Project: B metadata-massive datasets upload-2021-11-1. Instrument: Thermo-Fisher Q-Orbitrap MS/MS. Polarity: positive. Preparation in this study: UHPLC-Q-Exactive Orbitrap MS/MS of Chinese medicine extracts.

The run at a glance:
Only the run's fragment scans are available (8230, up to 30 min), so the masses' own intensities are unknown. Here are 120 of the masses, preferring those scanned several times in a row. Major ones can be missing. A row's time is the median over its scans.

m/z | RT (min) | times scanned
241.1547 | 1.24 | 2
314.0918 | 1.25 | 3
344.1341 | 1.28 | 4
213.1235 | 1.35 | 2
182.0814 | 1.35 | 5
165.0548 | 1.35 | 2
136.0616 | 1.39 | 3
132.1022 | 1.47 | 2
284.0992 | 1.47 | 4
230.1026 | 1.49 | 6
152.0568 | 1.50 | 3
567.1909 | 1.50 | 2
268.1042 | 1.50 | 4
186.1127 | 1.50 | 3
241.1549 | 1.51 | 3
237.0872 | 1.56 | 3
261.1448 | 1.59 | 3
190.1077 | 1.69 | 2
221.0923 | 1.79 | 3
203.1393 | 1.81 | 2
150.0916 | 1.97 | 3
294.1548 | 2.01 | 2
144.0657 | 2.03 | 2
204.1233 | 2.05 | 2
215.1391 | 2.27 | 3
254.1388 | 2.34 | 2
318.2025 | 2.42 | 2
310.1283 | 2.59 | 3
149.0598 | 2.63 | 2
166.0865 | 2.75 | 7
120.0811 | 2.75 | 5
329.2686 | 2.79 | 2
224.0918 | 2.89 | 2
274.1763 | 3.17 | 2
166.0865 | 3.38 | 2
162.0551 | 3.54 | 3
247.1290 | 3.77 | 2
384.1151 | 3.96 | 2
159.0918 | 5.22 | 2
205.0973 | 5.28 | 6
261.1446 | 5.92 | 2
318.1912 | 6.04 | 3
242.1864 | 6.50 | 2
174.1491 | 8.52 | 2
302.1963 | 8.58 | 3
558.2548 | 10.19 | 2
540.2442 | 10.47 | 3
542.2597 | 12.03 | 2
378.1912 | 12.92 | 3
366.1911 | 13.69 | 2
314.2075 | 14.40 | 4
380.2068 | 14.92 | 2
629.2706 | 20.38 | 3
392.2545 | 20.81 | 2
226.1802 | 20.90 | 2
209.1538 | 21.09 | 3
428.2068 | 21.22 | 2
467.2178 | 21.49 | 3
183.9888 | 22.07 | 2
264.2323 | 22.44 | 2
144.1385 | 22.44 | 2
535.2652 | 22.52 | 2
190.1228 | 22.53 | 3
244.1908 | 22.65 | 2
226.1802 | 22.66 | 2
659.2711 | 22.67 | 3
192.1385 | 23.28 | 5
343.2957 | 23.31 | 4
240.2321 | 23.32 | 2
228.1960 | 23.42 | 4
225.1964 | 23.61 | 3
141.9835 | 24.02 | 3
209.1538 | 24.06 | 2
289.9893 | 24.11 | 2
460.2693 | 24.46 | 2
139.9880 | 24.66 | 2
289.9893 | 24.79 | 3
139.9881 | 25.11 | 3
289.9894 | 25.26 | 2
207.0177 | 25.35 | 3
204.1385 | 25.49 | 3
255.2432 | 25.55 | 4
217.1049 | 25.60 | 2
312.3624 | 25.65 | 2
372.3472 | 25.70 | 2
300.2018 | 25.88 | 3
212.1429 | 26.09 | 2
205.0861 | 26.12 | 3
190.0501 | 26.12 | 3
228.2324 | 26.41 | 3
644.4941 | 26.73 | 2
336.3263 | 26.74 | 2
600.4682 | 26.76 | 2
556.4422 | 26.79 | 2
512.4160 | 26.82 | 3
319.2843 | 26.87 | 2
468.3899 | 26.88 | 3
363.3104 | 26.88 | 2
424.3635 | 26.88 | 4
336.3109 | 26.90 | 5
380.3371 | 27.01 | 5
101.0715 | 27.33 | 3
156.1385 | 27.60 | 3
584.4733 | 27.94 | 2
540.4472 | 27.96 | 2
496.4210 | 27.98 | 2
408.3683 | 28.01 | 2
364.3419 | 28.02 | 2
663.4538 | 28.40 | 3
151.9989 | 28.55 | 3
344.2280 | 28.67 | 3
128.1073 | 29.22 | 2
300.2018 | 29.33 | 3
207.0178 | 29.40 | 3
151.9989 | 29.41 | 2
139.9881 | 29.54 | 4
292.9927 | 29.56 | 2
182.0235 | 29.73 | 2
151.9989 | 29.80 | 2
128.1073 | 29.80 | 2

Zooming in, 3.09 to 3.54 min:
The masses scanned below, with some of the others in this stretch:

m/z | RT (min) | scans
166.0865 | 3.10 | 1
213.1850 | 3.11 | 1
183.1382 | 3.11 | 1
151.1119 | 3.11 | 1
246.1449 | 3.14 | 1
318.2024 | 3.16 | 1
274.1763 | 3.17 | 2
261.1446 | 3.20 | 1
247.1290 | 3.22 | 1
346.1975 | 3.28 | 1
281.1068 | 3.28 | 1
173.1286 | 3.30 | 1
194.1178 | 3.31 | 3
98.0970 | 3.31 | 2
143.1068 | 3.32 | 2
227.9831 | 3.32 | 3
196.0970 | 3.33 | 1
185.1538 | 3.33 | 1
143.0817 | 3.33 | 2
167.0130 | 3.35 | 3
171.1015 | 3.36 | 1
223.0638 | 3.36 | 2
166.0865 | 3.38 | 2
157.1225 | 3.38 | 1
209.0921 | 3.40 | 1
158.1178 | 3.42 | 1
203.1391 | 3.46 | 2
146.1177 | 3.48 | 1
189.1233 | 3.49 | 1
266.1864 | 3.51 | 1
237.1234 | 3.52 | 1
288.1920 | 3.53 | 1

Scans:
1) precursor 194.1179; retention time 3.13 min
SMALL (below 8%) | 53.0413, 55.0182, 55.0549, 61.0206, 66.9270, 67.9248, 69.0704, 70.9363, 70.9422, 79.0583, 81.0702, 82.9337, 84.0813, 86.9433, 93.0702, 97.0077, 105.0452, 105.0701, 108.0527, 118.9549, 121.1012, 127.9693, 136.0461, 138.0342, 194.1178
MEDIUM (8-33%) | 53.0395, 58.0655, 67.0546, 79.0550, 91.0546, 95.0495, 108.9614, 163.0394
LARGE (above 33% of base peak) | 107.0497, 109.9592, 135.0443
Likely formula C11H15NO2 ([M+H]+, ion C11H16NO2+). Estimated probability 0.84.
Peak assignments:
53.0395 C4H5+
55.0549 C4H7+
58.0655 C3H8N+
67.0546 C5H7+
79.0550 C6H7+
81.0702 C6H9+
84.0813 C5H10N+
91.0546 C7H7+
93.0702 C7H9+
95.0495 C6H7O+ loss of C5H9NO
105.0701 C8H9+ loss of C3H7NO2
107.0497 C7H7O+ loss of C4H9NO
135.0443 C8H7O2+ loss of C3H9N
194.1178 C11H16NO2+ precursor

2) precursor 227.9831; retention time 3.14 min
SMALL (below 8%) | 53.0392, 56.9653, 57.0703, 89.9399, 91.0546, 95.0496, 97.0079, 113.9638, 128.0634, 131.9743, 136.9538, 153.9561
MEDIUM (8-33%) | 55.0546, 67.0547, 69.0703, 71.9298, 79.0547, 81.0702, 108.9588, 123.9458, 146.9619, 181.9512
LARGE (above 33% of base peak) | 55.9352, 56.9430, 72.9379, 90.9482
Likely inorganic or metal-containing ion. Estimated probability 0.80.

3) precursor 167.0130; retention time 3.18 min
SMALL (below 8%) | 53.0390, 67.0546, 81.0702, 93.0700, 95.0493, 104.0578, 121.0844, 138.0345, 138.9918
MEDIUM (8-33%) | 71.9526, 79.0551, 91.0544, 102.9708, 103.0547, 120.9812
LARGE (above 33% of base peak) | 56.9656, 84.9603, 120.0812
Reads as calcium adduct ion (CaC5H7N2O2+). Estimated probability 0.75.

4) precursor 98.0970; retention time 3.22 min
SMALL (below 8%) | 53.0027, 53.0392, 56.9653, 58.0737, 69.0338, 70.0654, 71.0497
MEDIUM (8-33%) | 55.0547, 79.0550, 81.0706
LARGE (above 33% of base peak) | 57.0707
The ion is C6H12N+. Estimated probability 0.91.
Peak assignments:
55.0547 C4H7+ loss of C2H5N
57.0707 C4H9+ loss of C2H3N
70.0654 C4H8N+ loss of C2H4
81.0706 C6H9+ loss of NH3

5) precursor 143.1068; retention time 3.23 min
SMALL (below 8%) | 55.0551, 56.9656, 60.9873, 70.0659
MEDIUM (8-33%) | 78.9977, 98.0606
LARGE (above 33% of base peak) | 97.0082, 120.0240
The ion is C8H15O2+. May be an in-source fragment. Much of the strong signal is not assigned to this ion.

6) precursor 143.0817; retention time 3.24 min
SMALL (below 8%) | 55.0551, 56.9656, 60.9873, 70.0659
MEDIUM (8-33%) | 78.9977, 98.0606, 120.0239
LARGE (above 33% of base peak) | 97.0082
Best ion formula, uncertain: C6H11N2O2+. Much of the strong signal is not assigned to this ion.

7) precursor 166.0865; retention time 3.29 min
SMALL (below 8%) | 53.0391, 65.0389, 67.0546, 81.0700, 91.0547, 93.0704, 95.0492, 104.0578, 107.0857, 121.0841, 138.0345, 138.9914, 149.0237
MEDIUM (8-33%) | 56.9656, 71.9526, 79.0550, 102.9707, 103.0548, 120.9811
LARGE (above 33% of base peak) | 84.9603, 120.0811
Likely Phenylalanine, NC(Cc1ccccc1)C(=O)O (C9H11NO2, [M+H]+). Much of the strong signal is not assigned to this ion.

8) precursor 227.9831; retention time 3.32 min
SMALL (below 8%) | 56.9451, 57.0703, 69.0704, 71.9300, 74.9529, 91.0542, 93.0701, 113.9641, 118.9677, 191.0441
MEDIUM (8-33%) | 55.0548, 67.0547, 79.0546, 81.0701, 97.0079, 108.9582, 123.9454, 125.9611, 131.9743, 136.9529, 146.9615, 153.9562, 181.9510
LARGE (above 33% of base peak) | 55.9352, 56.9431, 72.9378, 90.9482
Likely inorganic or metal-containing ion. Estimated probability 0.80.

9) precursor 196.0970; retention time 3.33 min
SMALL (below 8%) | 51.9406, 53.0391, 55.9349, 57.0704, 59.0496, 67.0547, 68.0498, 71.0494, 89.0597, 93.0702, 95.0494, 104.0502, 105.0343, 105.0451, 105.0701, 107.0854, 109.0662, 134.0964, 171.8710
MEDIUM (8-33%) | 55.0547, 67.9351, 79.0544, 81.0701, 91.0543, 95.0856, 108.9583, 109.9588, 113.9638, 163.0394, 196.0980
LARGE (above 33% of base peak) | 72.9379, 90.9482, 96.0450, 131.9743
Best ion formula, uncertain: C10H14NO3+. The call may need more than this one scan. Much of the strong signal is not assigned to this ion.

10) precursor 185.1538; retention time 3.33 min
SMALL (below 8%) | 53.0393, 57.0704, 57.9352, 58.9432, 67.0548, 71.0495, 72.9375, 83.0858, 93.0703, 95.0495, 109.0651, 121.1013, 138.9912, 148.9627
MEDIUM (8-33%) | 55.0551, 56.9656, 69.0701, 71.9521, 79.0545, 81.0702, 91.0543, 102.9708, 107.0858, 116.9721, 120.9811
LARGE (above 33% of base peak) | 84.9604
Likely formula C11H20O2 ([M+H]+, ion C11H21O2+). Much of the strong signal is not assigned to this ion.

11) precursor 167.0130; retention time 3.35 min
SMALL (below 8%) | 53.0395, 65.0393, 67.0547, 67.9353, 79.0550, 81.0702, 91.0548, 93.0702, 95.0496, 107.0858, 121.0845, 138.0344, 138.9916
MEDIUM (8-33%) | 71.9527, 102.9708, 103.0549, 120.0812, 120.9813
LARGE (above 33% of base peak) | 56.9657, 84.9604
Reads as calcium adduct ion (CaC5H7N2O2+). Estimated probability 0.75.

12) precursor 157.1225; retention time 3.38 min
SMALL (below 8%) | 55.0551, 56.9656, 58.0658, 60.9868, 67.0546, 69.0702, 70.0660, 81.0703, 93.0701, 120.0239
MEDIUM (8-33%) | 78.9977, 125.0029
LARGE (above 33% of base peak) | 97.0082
Best ion formula, uncertain: C9H17O2+. Much of the strong signal is not assigned to this ion.

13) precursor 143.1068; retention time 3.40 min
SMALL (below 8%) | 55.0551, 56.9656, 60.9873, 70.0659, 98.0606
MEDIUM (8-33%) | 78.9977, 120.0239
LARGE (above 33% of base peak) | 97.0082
Best ion formula, uncertain: C8H15O2+. The call may need more than this one scan. Much of the strong signal is not assigned to this ion.

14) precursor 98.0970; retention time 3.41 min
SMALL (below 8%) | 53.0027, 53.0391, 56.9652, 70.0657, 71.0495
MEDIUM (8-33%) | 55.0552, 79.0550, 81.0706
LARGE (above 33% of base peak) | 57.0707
The ion is C6H12N+. Estimated probability 0.91.
Peak assignments:
53.0391 C4H5+ loss of C2H7N
55.0552 C4H7+ loss of C2H5N
57.0707 C4H9+ loss of C2H3N
81.0706 C6H9+ loss of NH3

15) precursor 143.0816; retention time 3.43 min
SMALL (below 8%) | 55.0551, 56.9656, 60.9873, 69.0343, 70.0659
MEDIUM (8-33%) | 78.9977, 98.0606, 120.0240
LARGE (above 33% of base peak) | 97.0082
Best ion formula, uncertain: C6H11N2O2+. Much of the strong signal is not assigned to this ion.

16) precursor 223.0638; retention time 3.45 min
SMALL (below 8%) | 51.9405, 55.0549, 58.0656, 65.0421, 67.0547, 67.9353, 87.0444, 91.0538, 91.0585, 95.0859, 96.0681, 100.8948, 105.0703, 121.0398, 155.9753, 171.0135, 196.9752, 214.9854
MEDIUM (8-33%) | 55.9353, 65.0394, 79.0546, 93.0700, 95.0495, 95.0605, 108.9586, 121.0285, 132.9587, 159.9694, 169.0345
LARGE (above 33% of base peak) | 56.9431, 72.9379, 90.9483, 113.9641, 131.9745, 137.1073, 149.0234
Reads as iron adduct ion (FeC8H15N4+). Estimated probability 0.82.

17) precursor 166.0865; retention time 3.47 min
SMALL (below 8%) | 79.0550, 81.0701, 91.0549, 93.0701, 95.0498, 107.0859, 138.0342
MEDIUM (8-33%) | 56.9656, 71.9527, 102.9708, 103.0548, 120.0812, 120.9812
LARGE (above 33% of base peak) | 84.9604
The ion is C9H12NO2+. Much of the strong signal is not assigned to this ion.

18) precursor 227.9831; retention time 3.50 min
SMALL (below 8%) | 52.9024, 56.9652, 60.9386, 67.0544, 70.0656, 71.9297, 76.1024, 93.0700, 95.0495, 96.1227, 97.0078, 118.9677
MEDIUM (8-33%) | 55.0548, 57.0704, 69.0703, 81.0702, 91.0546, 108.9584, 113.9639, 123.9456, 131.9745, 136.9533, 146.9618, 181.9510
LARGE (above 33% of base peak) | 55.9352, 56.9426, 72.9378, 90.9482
Likely inorganic or metal-containing ion. Estimated probability 0.80.

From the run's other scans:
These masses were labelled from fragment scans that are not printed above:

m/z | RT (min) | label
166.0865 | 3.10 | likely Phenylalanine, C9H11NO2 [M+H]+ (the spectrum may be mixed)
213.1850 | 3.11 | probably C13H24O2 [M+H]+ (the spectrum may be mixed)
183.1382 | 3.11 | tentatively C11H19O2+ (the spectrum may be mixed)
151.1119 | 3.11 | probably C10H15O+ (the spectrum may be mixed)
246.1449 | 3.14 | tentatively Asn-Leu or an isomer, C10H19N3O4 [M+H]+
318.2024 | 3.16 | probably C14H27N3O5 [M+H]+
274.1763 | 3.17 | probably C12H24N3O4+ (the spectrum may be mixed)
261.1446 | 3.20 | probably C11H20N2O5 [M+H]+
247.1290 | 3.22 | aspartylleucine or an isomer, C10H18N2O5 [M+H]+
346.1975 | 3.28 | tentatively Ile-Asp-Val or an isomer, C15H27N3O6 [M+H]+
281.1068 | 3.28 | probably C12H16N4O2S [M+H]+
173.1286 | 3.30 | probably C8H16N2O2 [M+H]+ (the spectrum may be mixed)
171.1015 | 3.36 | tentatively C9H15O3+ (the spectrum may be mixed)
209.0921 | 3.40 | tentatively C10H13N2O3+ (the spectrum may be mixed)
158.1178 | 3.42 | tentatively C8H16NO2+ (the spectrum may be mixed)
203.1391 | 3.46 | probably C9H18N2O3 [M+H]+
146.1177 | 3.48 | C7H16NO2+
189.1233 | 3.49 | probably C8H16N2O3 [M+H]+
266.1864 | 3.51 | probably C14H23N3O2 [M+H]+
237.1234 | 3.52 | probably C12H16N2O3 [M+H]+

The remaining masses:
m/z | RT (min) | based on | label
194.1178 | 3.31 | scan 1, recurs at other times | probably C11H15NO2 [M+H]+ (perhaps background, or a peak's tail)
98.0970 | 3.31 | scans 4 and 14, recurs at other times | C6H12N+ (perhaps background, or a peak's tail)
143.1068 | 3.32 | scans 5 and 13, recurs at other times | probably C8H15O2+ (the spectrum may be mixed) (perhaps background, or a peak's tail)
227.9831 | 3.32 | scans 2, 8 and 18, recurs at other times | probably an inorganic or metal-containing ion (perhaps background, or a peak's tail)
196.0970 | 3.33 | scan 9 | tentatively C10H14NO3+ (the spectrum may be mixed)
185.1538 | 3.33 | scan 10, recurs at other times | probably C11H20O2 [M+H]+ (the spectrum may be mixed) (perhaps background, or a peak's tail)
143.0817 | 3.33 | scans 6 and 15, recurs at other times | tentatively C6H11N2O2+ (the spectrum may be mixed) (perhaps background, or a peak's tail)
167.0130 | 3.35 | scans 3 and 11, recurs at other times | probably a calcium adduct ion (perhaps background, or a peak's tail)
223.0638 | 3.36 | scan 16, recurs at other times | probably an iron adduct ion (perhaps background, or a peak's tail)
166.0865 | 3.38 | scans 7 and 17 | likely Phenylalanine, C9H11NO2 [M+H]+ (the spectrum may be mixed)
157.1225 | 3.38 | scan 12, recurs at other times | tentatively C9H17O2+ (the spectrum may be mixed) (perhaps background, or a peak's tail)
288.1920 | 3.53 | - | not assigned